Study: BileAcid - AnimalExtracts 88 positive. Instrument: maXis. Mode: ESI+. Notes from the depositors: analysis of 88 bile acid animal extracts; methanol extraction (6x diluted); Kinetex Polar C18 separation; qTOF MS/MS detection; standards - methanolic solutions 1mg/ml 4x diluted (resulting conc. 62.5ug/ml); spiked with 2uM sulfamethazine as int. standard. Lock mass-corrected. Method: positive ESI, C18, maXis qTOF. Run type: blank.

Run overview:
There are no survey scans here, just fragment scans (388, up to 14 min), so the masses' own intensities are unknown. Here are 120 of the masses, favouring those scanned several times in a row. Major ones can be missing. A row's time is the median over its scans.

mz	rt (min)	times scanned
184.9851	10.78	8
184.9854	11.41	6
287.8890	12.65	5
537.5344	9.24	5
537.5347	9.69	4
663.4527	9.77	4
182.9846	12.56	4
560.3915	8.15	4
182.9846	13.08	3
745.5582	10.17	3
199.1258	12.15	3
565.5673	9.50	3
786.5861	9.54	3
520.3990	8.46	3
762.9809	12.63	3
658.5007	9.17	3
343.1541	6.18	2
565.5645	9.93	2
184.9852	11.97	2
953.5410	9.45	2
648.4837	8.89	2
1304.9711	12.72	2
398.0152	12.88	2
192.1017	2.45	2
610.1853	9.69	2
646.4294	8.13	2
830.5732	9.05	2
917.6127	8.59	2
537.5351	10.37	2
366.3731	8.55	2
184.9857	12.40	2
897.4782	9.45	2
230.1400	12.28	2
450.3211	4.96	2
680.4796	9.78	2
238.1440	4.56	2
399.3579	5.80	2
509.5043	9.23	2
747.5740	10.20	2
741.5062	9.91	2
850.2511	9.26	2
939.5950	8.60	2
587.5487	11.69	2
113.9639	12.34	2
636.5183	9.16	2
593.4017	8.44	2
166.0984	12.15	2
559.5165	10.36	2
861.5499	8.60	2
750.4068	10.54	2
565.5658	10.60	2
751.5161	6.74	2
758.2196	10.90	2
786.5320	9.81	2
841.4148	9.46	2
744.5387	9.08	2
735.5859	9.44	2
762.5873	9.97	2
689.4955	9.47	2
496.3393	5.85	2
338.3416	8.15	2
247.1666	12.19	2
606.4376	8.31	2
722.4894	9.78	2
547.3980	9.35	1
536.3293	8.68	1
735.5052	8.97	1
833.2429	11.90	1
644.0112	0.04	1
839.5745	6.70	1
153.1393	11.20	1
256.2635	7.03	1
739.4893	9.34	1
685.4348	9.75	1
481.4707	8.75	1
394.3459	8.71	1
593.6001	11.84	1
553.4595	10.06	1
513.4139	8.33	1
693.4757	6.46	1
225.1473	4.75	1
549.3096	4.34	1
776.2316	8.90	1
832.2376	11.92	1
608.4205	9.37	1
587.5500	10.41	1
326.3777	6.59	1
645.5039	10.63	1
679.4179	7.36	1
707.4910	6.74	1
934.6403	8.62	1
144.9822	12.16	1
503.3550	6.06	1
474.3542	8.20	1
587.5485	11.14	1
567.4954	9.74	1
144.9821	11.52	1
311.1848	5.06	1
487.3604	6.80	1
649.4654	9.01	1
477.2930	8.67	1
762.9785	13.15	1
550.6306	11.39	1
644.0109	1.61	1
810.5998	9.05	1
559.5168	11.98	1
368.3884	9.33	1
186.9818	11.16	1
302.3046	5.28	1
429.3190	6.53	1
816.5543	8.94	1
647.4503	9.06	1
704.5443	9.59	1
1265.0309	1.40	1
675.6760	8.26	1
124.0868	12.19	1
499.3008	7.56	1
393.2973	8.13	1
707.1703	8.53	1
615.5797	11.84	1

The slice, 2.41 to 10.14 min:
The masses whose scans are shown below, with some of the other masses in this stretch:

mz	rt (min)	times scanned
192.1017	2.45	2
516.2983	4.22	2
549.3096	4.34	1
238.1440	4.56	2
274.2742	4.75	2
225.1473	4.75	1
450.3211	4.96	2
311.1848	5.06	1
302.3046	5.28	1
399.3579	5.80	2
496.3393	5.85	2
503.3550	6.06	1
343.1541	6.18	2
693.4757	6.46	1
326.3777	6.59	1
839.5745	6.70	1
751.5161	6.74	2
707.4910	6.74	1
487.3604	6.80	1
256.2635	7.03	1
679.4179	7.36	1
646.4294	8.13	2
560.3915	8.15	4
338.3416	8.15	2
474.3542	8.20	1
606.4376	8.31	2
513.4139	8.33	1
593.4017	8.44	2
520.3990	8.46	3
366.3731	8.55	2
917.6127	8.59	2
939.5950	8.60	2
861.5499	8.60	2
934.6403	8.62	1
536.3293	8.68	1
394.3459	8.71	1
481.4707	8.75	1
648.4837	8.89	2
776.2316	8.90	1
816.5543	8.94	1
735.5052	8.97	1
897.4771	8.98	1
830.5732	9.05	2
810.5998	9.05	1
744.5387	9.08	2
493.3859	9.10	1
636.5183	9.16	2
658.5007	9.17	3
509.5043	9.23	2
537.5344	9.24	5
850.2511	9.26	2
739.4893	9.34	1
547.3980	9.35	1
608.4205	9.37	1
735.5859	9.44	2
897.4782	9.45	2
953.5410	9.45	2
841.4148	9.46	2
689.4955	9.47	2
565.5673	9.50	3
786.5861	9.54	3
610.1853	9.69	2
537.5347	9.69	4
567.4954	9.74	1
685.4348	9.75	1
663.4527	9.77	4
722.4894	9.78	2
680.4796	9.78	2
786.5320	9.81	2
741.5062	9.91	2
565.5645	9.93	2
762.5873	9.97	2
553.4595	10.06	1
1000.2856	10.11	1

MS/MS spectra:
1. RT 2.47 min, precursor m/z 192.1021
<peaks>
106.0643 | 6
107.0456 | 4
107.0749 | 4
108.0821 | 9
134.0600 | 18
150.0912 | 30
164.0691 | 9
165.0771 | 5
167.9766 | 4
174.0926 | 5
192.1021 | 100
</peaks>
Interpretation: Best ion formula, uncertain: C11H14NO2+. The call may need more than this one scan. Estimated probability 0.80.
Assigned peaks:
  106.0643 C7H8N+ loss of C4H6O2
  134.0600 C8H8NO+ loss of C3H6O
  150.0912 C9H12NO+ loss of C2H2O
  192.1021 C11H14NO2+ (precursor)

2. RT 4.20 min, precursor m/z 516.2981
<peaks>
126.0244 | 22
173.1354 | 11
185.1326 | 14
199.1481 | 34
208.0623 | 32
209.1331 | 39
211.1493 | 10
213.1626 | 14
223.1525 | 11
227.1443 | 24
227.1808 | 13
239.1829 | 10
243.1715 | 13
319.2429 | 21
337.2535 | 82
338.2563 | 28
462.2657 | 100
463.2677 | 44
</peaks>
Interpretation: Ion C26H46NO7S+, likely [M+H]+ of C26H45NO7S; structure open. Estimated probability 0.94. Likely class: Steroids and steroid derivatives.
Assigned peaks:
  173.1354 C10H21S+
  185.1326 C14H17+
  199.1481 C15H19+
  209.1331 C16H17+
  239.1829 C15H27S+
  319.2429 C24H31+
  337.2535 C24H33O+
  462.2657 C26H40NO4S+ loss of 3 H2O
Ranked candidates for C26H45NO7S [M+H]+:
  CC(CCC(=O)NCCS(=O)(=O)O)C1CCC2C3(O)CCC4CC(O)CCC4(C)C3CC(O)C12C 0.11
  taurohyocholic acid, CC(CCC(=O)NCCS(=O)(=O)O)C1CCC2C3C(O)C(O)C4CC(O)CCC4(C)C3CCC12C 0.06
  CC(CCC(=O)NCCS(=O)(=O)O)C1CCC2C3CC(O)C4CC(O)CCC4(C)C3CC(O)C12C 0.05
  CC1CC(O)CC2CC(O)C3C(CC(O)C4(C)C(C(C)CCC(=O)NCCS(=O)(=O)O)CCC34)C12 0.03
  none of these 0.75

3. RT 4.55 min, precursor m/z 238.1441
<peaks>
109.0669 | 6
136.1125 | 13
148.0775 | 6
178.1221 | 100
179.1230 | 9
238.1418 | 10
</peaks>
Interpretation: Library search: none. Formula candidates: C13H20NO3+ 0.50. Neutral losses: C2H4O2 to 178.1221. By mass alone: 136.1125 C9H14N+.

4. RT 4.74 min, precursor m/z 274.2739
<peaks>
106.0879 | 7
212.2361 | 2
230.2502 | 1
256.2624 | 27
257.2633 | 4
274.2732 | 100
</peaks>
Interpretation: Ion C16H36NO2+, likely [M+H]+ of C16H35NO2; structure open. Estimated probability 0.72.
Assigned peaks:
  256.2624 C16H34NO+ loss of H2O
  274.2732 C16H36NO2+ (precursor)
Ranked candidates:
  Palmitic acid, CCCCCCCCCCCCCCCC(=O)O as [M+NH4]+ 0.10
  Lauryldiethanolamine, CCCCCCCCCCCCN(CCO)CCO as [M+H]+ 0.05
  none of these 0.85

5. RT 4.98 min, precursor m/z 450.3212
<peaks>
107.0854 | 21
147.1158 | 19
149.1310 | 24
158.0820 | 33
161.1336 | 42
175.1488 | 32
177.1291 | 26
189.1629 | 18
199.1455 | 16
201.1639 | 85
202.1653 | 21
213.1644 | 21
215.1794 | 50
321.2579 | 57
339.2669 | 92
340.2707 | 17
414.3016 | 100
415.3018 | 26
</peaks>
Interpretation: [M+H]+ of C26H43NO5, probably Glycoursodeoxycholic acid, CC(CCC(=O)NCC(=O)O)C1CCC2C3C(O)CC4CC(O)CCC4(C)C3CCC12C. Estimated probability 0.82. Likely class: Steroids and steroid derivatives.
Assigned peaks:
  107.0854 C8H11+
  147.1158 C11H15+
  158.0820 C7H12NO3+ (piece *C(C)CCC(=O)NCC(=O)O)
  175.1488 C13H19+
  189.1629 C14H21+
  201.1639 C15H21+
  213.1644 C16H21+
  215.1794 C16H23+
  321.2579 C24H33+
  339.2669 C24H35O+
  414.3016 C26H40NO3+ loss of 2 H2O
Ranked candidates for C26H43NO5 [M+H]+:
  Glycoursodeoxycholic acid, CC(CCC(=O)NCC(=O)O)C1CCC2C3C(O)CC4CC(O)CCC4(C)C3CCC12C 0.82
  glycodeoxycholic acid, CC(CCC(=O)NCC(=O)O)C1CCC2C3CCC4CC(O)CCC4(C)C3CC(O)C12C 0.03
  none of these 0.15

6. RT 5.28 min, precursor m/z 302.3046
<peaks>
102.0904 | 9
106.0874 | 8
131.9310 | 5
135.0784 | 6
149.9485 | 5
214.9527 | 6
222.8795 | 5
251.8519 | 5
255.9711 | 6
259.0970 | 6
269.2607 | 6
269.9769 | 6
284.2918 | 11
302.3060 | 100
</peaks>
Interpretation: Best ion formula, uncertain: C18H40NO2+.

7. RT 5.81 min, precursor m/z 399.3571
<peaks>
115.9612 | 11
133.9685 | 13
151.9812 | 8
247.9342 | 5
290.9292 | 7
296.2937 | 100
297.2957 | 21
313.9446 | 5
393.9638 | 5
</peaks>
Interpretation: Ion C23H47N2O3+, likely [M+H]+ of C23H46N2O3; structure open. A better scan would help confirm this. Estimated probability 0.80.
Assigned peaks:
  296.2937 C19H38NO+
Ranked candidates for C23H46N2O3 [M+H]+:
  pendecamaine, CCCCCCCCCCCCCCCC(=O)NCCC[N+](C)(C)CC(=O)[O-] 0.33
  none of these 0.67

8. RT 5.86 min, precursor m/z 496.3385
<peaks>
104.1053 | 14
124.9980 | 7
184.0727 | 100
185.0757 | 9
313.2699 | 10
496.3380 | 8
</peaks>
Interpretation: Best ion formula, uncertain: C24H51NO7P+. Estimated probability 0.89. Likely class: Glycerophospholipids. Another ion of the same compound would help confirm this.
Assigned peaks:
  184.0727 C5H15NO4P+
  496.3380 C24H51NO7P+ (precursor)

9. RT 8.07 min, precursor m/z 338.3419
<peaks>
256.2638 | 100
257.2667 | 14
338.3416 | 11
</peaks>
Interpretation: Ion C22H44NO+, likely [M+H]+ of C22H43NO; structure open. Estimated probability 0.90. Likely class: Fatty Acyls. A better scan would help confirm this.
Assigned peaks:
  256.2638 C16H34NO+ loss of C6H10
  338.3416 C22H44NO+ (precursor)

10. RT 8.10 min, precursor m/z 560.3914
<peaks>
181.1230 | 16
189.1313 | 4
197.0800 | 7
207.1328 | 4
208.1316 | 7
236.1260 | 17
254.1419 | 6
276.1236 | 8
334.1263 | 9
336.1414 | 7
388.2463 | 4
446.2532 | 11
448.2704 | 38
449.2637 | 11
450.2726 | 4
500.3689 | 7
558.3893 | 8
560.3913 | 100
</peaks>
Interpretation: Ion C31H55NNaO6+, likely [M+Na]+ of C31H55NO6; structure open. A better scan would help confirm this. Estimated probability 0.78.
Assigned peaks:
  181.1230 C11H17O2+
  197.0800 C10H13O4+
  208.1316 C10H19NNaO2+
  236.1260 C11H19NNaO3+
  276.1236 C15H18NO4+
  334.1263 C15H21NNaO6+
  336.1414 C15H23NNaO6+
  388.2463 C21H35NNaO4+
  500.3689 C29H51NNaO4+ loss of C2H4O2

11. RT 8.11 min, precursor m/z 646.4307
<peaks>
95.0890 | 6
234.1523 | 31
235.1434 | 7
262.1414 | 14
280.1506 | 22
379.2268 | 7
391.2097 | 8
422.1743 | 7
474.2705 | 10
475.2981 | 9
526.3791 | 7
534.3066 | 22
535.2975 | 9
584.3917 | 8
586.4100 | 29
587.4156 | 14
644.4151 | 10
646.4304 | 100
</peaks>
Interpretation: Best ion formula, uncertain: C35H61NNaO8+. A better scan would help confirm this.

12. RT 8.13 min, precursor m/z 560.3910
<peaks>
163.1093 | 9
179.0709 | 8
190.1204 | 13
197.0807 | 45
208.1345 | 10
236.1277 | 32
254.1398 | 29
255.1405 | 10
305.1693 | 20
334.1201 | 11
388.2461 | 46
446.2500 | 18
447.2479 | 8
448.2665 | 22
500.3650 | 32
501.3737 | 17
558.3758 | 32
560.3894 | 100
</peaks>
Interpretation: Ion C31H55NNaO6+, likely [M+Na]+ of C31H55NO6; structure open. Estimated probability 0.81.
Assigned peaks:
  163.1093 C9H16NaO+
  179.0709 C10H11O3+
  190.1204 C10H17NNaO+
  197.0807 C10H13O4+
  236.1277 C13H18NO3+
  388.2461 C21H35NNaO4+
  446.2500 C23H37NNaO6+
  448.2665 C23H39NNaO6+
  560.3894 C31H55NNaO6+ (precursor)

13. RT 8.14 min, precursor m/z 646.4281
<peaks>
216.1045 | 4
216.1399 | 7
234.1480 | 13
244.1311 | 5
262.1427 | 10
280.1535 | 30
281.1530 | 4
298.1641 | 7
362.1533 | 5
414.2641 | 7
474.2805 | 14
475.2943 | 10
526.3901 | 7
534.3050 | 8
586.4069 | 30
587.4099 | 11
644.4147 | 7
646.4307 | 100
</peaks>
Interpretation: Ion C35H61NNaO8+, likely [M+Na]+ of C35H61NO8; structure open. Estimated probability 0.72.
Assigned peaks:
  234.1480 C14H20NO2+
  244.1311 C13H19NNaO2+
  262.1427 C15H20NO3+
  280.1535 C15H22NO4+
  281.1530 C19H21O2+
  298.1641 C15H24NO5+
  474.2805 C25H41NNaO6+
  526.3901 C33H52NO4+
  534.3050 C27H45NNaO8+
  586.4069 C33H57NNaO6+ loss of C2H4O2
  646.4307 C35H61NNaO8+ (precursor)

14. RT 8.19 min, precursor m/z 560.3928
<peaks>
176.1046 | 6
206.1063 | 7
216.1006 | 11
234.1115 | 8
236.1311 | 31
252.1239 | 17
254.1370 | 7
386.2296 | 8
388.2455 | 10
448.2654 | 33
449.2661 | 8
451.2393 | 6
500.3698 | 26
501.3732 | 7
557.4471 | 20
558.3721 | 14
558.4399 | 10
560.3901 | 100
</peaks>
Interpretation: Ion C31H55NNaO6+, likely [M+Na]+ of C31H55NO6; structure open. A better scan would help confirm this. Estimated probability 0.78.
Assigned peaks:
  176.1046 C9H15NNaO+
  234.1115 C13H16NO3+
  252.1239 C13H18NO4+
  254.1370 C11H21NNaO4+
  386.2296 C21H33NNaO4+
  388.2455 C21H35NNaO4+
  448.2654 C23H39NNaO6+
  500.3698 C29H51NNaO4+ loss of C2H4O2
  560.3901 C31H55NNaO6+ (precursor)

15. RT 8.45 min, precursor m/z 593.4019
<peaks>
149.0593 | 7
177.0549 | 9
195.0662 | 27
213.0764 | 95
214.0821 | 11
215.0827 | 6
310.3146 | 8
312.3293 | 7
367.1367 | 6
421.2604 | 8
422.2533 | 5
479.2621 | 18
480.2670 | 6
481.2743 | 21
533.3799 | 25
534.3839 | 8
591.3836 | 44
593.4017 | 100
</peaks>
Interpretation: [M+Na]+ of C32H58O8; best candidate, uncertain: tris(2-ethylhexyl) 2-acetyloxypropane-1,2,3-tricarboxylate, CCCCC(CC)COC(=O)CC(CC(=O)OCC(CC)CCCC)(OC(C)=O)C(=O)OCC(CC)CCCC. Estimated probability 0.56.
Assigned peaks:
  149.0593 C9H9O2+
  177.0549 C10H9O3+
  213.0764 C10H13O5+
  367.1367 C16H24NaO8+
  479.2621 C24H40NaO8+
  533.3799 C30H54NaO6+ loss of C2H4O2
  593.4017 C32H58NaO8+ (precursor)
Ranked candidates for C32H58O8 [M+Na]+:
  tris(2-ethylhexyl) 2-acetyloxypropane-1,2,3-tricarboxylate, CCCCC(CC)COC(=O)CC(CC(=O)OCC(CC)CCCC)(OC(C)=O)C(=O)OCC(CC)CCCC 0.56
  CC(=O)OC(CC(=O)OCCCCCC(C)C)(CC(=O)OCCCCCC(C)C)C(=O)OCCCCCC(C)C 0.06
  none of these 0.38

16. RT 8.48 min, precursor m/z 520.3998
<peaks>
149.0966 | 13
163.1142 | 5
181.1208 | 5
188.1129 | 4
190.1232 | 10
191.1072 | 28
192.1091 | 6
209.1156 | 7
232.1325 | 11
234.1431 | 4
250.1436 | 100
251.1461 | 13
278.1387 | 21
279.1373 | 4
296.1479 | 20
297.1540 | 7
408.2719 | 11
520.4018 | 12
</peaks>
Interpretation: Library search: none. Formula candidates: C31H54NO5+ 0.79. Assuming C31H54NO5+: assigned ions: 296.1479 C15H22NO5+, 279.1373 C19H19O2+, 278.1387 C15H20NO4+, 250.1436 C14H20NO3+, 232.1325 C14H18NO2+, 191.1072 C12H15O2+, 190.1232 C12H16NO+, 149.0966 C10H13O+.

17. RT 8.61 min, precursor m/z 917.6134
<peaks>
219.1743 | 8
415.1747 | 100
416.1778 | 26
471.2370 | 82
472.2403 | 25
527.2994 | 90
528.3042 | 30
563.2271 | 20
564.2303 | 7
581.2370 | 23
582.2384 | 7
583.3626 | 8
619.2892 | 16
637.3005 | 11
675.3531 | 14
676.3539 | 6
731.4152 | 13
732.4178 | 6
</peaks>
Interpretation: [M+H]+ of C56H84O10; best candidate, uncertain: CC(C)(C)c1cc(CCC(=O)OCC(CO)(COC(=O)CCc2cc(C(C)(C)C)c(O)c(C(C)(C)C)c2)COC(=O)CCc2cc(C(C)(C)C)c(O)c(C(C)(C)C)c2)cc(C(C)(C)C)c1O. A better scan would help confirm this. Estimated probability 0.68.
Assigned peaks:
  219.1743 C15H23O+
  415.1747 C23H27O7+
  471.2370 C27H35O7+
  527.2994 C31H43O7+
  563.2271 C32H35O9+
  581.2370 C32H37O10+
  583.3626 C35H51O7+
  619.2892 C36H43O9+
  637.3005 C36H45O10+
  675.3531 C40H51O9+
  731.4152 C44H59O9+
Ranked candidates for C56H84O10 [M+H]+:
  CC(C)(C)c1cc(CCC(=O)OCC(CO)(COC(=O)CCc2cc(C(C)(C)C)c(O)c(C(C)(C)C)c2)COC(=O)CCc2cc(C(C)(C)C)c(O)c(C(C)(C)C)c2)cc(C(C)(C)C)c1O 0.68
  none of these 0.32

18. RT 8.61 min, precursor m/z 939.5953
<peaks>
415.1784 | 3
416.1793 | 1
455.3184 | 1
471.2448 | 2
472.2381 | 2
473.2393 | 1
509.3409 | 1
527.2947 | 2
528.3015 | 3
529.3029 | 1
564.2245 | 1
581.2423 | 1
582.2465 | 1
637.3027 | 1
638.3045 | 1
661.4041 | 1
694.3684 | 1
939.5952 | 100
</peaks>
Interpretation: Comes out with scan 17, and together they fit one molecule, C56H84O10, as [M+H]+ there and [M+Na]+ here. The ion is then C56H84NaO10+.

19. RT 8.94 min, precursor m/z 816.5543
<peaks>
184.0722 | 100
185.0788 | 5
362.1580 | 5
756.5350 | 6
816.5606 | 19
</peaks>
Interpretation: Best ion formula, uncertain: C47H79NO8P+. Estimated probability 0.87. Likely class: Glycerophospholipids.
Assigned peaks:
  184.0722 C5H15NO4P+
  756.5350 C45H75NO6P+ loss of C2H4O2
  816.5606 C47H79NO8P+ (precursor)

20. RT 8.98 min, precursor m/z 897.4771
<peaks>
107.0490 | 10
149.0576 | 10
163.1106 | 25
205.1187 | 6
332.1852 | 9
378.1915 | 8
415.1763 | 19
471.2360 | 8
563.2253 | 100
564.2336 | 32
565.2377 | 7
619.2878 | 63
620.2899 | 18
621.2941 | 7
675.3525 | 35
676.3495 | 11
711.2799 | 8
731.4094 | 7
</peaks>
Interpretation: Best ion formula, uncertain: C53H69O12+. Estimated probability 0.57.
Assigned peaks:
  107.0490 C7H7O+
  415.1763 C23H27O7+
  471.2360 C27H35O7+
  563.2253 C32H35O9+
  564.2336 C32H36O9+•
  619.2878 C36H43O9+
  675.3525 C40H51O9+
  711.2799 C41H43O11+
  731.4094 C51H55O4+
Ranked candidates for C53H68O12 [M+H]+:
  CC(C)(C)c1cc(CCC(=O)OCC(COC(=O)CCc2ccc(O)cc2)(COC(=O)CCc2ccc(O)cc2)COC(=O)CCc2cc(C(C)(C)C)c(O)c(C(C)(C)C)c2)ccc1O (in silico) 0.14
  none of these 0.86

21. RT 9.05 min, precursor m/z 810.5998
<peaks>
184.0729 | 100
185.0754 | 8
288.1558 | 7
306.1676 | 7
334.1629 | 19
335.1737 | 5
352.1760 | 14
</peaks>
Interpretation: Likely the lipid PC 38:4 (C46H84NO8P, [M+H]+). Estimated probability 0.84.
Assigned peaks:
  184.0729 C5H15NO4P+
  288.1558 C10H27NO6P+
  334.1629 C11H29NO8P+

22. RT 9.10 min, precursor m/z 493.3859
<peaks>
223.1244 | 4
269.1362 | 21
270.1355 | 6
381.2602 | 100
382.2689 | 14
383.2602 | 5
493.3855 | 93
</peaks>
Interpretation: Ion C28H54NaO5+, likely [M+Na]+ of C28H54O5; structure open. Estimated probability 0.83.
Assigned peaks:
  269.1362 C12H22NaO5+
  381.2602 C20H38NaO5+
  493.3855 C28H54NaO5+ (precursor)
Ranked candidates for C28H54O5 [M+Na]+:
  2-ethylhexyl 6-[6-(2-ethylhexoxy)-6-oxohexoxy]hexanoate, CCCCC(CC)COC(=O)CCCCCOCCCCCC(=O)OCC(CC)CCCC 0.21
  CCCCC(CC)COC(=O)CC(OCC(CC)CCCC)C(=O)OCC(CC)CCCC (in silico) 0.03
  none of these 0.76

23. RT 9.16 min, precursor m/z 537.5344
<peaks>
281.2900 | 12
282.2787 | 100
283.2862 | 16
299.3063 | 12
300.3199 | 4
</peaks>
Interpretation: [M+H]+ of C34H68N2O2; a weak lead is N-[2-(hexadecanoylamino)ethyl]hexadecanamide, CCCCCCCCCCCCCCCC(=O)NCCNC(=O)CCCCCCCCCCCCCCC or something close to it. Estimated probability 0.67. Likely class: Fatty Acyls. A better scan would help confirm this.
Assigned peaks:
  282.2787 C18H36NO+
  299.3063 C18H39N2O+

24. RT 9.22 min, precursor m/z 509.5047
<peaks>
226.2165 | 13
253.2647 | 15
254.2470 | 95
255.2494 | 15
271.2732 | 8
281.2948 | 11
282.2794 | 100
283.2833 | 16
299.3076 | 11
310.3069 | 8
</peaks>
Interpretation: [M+H]+ of C32H64N2O2; a weak lead is N-[2-(tetradecanoylamino)ethyl]hexadecanamide, CCCCCCCCCCCCCCCC(=O)NCCNC(=O)CCCCCCCCCCCCC or something close to it. Estimated probability 0.50.
Assigned peaks:
  226.2165 C14H28NO+
  253.2647 C16H33N2+
  254.2470 C16H32NO+
  271.2732 C16H35N2O+
  281.2948 C18H37N2+
  282.2794 C18H36NO+

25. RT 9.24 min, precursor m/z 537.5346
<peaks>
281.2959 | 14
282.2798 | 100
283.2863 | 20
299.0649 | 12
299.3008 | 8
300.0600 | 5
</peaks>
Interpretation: [M+H]+ of C34H68N2O2; a weak lead is N-[2-(hexadecanoylamino)ethyl]hexadecanamide, CCCCCCCCCCCCCCCC(=O)NCCNC(=O)CCCCCCCCCCCCCCC or something close to it. Estimated probability 0.62. Likely class: Fatty Acyls. A better scan would help confirm this.
Assigned peaks:
  281.2959 C18H37N2+
  282.2798 C18H36NO+

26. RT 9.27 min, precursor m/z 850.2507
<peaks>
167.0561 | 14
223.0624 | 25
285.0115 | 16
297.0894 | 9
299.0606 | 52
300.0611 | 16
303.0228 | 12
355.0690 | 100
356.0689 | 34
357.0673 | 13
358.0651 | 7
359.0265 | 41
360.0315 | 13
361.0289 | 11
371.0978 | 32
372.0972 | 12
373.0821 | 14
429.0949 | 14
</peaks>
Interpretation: Likely siloxane background ion. Estimated probability 0.95.

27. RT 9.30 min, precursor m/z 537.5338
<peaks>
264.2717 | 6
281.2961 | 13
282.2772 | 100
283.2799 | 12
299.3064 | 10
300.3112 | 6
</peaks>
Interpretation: Best ion formula, uncertain: C34H69N2O2+. A better scan would help confirm this.

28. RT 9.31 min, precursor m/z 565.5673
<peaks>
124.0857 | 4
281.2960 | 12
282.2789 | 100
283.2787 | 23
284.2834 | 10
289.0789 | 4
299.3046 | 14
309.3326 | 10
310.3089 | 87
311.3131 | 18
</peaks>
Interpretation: Likely N-[2-(hexadecanoylamino)ethyl]octadecanamide, CCCCCCCCCCCCCCCCCC(=O)NCCNC(=O)CCCCCCCCCCCCCCC or a close isomer (C36H72N2O2, [M+H]+).

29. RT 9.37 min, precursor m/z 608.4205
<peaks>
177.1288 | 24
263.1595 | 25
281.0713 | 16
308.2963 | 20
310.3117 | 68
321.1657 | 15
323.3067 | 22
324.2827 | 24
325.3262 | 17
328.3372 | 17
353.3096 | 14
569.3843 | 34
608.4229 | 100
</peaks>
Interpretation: Best ion formula, uncertain: C36H60NNaO3P+. Another ion of the same compound would help confirm this.

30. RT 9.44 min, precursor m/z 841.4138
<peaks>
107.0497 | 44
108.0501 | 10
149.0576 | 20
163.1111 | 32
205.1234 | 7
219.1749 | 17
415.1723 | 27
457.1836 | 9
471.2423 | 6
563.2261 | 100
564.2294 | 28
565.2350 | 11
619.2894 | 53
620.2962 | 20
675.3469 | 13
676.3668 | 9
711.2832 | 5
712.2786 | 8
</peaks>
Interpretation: [M+H]+ of C49H60O12; best candidate, uncertain: CC(C)(C)c1cc(CCC(=O)OCC(COC(=O)CCc2ccc(O)cc2)(COC(=O)CCc2ccc(O)cc2)COC(=O)CCc2ccc(O)cc2)cc(C(C)(C)C)c1O. Estimated probability 0.64.
Assigned peaks:
  107.0497 C7H7O+
  163.1111 C11H15O+
  219.1749 C15H23O+
  457.1836 C25H29O8+
  471.2423 C20H39O12+
  563.2261 C32H35O9+
  619.2894 C36H43O9+
  620.2962 C36H44O9+•
  675.3469 C47H47O4+
Ranked candidates for C49H60O12 [M+H]+:
  CC(C)(C)c1cc(CCC(=O)OCC(COC(=O)CCc2ccc(O)cc2)(COC(=O)CCc2ccc(O)cc2)COC(=O)CCc2ccc(O)cc2)cc(C(C)(C)C)c1O 0.64
  none of these 0.36

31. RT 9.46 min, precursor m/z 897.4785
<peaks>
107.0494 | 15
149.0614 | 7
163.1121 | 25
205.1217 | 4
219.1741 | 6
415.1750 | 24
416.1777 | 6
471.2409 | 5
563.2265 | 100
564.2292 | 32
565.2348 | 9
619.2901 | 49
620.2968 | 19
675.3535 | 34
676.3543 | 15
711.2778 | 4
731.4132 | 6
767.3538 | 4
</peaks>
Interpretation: Best ion formula, uncertain: C53H69O12+. Estimated probability 0.57.
Assigned peaks:
  107.0494 C7H7O+
  163.1121 C11H15O+
  205.1217 C13H17O2+
  219.1741 C15H23O+
  415.1750 C23H27O7+
  563.2265 C32H35O9+
  619.2901 C36H43O9+
  620.2968 C36H44O9+•
  675.3535 C40H51O9+
  711.2778 C41H43O11+
  731.4132 C44H59O9+
Ranked candidates for C53H68O12 [M+H]+:
  CC(C)(C)c1cc(CCC(=O)OCC(COC(=O)CCc2ccc(O)cc2)(COC(=O)CCc2ccc(O)cc2)COC(=O)CCc2cc(C(C)(C)C)c(O)c(C(C)(C)C)c2)ccc1O (in silico) 0.14
  none of these 0.86

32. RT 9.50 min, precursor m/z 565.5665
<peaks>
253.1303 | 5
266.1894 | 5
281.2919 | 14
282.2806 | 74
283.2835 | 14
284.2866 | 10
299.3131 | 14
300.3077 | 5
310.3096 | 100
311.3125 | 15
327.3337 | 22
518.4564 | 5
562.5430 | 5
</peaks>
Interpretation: Ion formula C36H73N2O2+; adduct and structure open. A better scan would help confirm this.

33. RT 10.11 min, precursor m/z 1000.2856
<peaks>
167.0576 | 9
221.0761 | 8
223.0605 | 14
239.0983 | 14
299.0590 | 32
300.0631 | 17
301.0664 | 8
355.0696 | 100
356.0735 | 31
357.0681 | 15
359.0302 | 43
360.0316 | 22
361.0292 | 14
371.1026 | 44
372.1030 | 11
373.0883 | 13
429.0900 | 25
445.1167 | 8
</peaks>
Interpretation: Likely siloxane background ion. Estimated probability 0.95.

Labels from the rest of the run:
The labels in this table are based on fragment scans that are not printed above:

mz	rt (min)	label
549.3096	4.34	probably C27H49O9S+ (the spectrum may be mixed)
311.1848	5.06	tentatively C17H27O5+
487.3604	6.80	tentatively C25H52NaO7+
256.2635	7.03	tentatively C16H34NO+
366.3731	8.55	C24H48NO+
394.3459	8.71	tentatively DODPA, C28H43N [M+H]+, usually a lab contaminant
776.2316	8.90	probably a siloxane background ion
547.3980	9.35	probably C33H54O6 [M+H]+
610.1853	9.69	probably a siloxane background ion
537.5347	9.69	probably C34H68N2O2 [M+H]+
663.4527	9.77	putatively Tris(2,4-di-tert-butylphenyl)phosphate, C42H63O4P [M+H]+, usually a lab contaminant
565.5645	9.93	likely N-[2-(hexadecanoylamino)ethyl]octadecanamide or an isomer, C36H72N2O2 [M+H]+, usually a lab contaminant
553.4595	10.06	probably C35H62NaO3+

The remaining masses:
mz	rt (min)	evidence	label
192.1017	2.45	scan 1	tentatively C11H14NO2+
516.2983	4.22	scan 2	probably C26H45NO7S [M+H]+
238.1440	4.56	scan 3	not assigned
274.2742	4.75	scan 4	probably C16H35NO2 [M+H]+
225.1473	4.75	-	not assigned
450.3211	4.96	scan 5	likely Glycoursodeoxycholic acid, C26H43NO5 [M+H]+
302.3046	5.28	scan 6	tentatively C18H40NO2+
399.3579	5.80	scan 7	probably C23H46N2O3 [M+H]+
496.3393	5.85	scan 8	tentatively C24H51NO7P+
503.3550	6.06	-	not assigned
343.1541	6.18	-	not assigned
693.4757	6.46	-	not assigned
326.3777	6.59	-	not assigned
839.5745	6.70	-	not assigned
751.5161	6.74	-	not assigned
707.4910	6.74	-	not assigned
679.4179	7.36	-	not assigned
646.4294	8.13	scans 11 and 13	probably C35H61NO8 [M+Na]+
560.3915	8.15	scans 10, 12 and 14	probably C31H55NO6 [M+Na]+
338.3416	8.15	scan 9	probably C22H43NO [M+H]+
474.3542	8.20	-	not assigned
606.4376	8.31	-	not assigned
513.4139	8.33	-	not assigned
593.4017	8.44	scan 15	tentatively tris(2-ethylhexyl) 2-acetyloxypropane-1,2,3-tricarboxylate, C32H58O8 [M+Na]+, usually a lab contaminant
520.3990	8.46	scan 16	not assigned
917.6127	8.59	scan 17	tentatively CC(C)(C)c1cc(CCC(=O)OCC(CO)(COC(=O)CCc2cc(C(C)(C)C)c(O)c(C(C)(C)C)c2)COC(=O)CCc2cc(C(C)(C)C)c(O)c(C(C)(C)C)c2)cc(C(C)(C)C)c1O, C56H84O10 [M+H]+, usually a lab contaminant
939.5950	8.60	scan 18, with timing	probably [M+Na]+ of the molecule that gives 917.6127 (C56H84O10), usually a lab contaminant
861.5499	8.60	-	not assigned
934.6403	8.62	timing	probably [M+NH4]+ of the molecule that gives 917.6127 (C56H84O10), usually a lab contaminant
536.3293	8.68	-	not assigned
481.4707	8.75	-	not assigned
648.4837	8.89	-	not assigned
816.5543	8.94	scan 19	tentatively C47H79NO8P+
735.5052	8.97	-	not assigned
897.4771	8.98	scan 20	tentatively C53H69O12+
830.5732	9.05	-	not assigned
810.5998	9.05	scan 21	likely PC 38:4, C46H84NO8P [M+H]+
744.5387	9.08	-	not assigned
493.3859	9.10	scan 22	probably C28H54O5 [M+Na]+
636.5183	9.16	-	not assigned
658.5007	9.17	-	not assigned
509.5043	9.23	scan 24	tentatively N-[2-(tetradecanoylamino)ethyl]hexadecanamide or an isomer, C32H64N2O2 [M+H]+, usually a lab contaminant
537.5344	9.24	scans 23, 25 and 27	tentatively N-[2-(hexadecanoylamino)ethyl]hexadecanamide or an isomer, C34H68N2O2 [M+H]+, usually a lab contaminant
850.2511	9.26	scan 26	probably a siloxane background ion
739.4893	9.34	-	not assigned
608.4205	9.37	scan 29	tentatively C36H60NNaO3P+
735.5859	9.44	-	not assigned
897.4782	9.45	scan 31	tentatively C53H69O12+
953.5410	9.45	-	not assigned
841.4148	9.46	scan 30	tentatively CC(C)(C)c1cc(CCC(=O)OCC(COC(=O)CCc2ccc(O)cc2)(COC(=O)CCc2ccc(O)cc2)COC(=O)CCc2ccc(O)cc2)cc(C(C)(C)C)c1O, C49H60O12 [M+H]+, usually a lab contaminant
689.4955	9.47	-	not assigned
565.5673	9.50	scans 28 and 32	likely N-[2-(hexadecanoylamino)ethyl]octadecanamide or an isomer, C36H72N2O2 [M+H]+, usually a lab contaminant
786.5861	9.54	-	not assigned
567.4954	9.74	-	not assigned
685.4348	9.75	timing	probably [M+Na]+ of the molecule that gives 663.4527 (putatively Tris(2,4-di-tert-butylphenyl)phosphate), usually a lab contaminant
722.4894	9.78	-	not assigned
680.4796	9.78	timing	probably [M+NH4]+ of the molecule that gives 663.4527 (putatively Tris(2,4-di-tert-butylphenyl)phosphate), usually a lab contaminant
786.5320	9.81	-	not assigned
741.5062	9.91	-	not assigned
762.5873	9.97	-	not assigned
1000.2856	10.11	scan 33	probably a siloxane background ion

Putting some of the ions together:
- At 8.59 min, 3 masses probably come from one molecule, tentatively CC(C)(C)c1cc(CCC(=O)OCC(CO)(COC(=O)CCc2cc(C(C)(C)C)c(O)c(C(C)(C)C)c2)COC(=O)CCc2cc(C(C)(C)C)c(O)c(C(C)(C)C)c2)cc(C(C)(C)C)c1O (C56H84O10), usually a lab contaminant: 917.6127 [M+H]+, 939.5950 [M+Na]+ and 934.6403 [M+NH4]+.
- At 9.77 min, 3 masses probably come from one molecule, putatively Tris(2,4-di-tert-butylphenyl)phosphate (C42H63O4P), usually a lab contaminant: 663.4527 [M+H]+, 685.4348 [M+Na]+ and 680.4796 [M+NH4]+.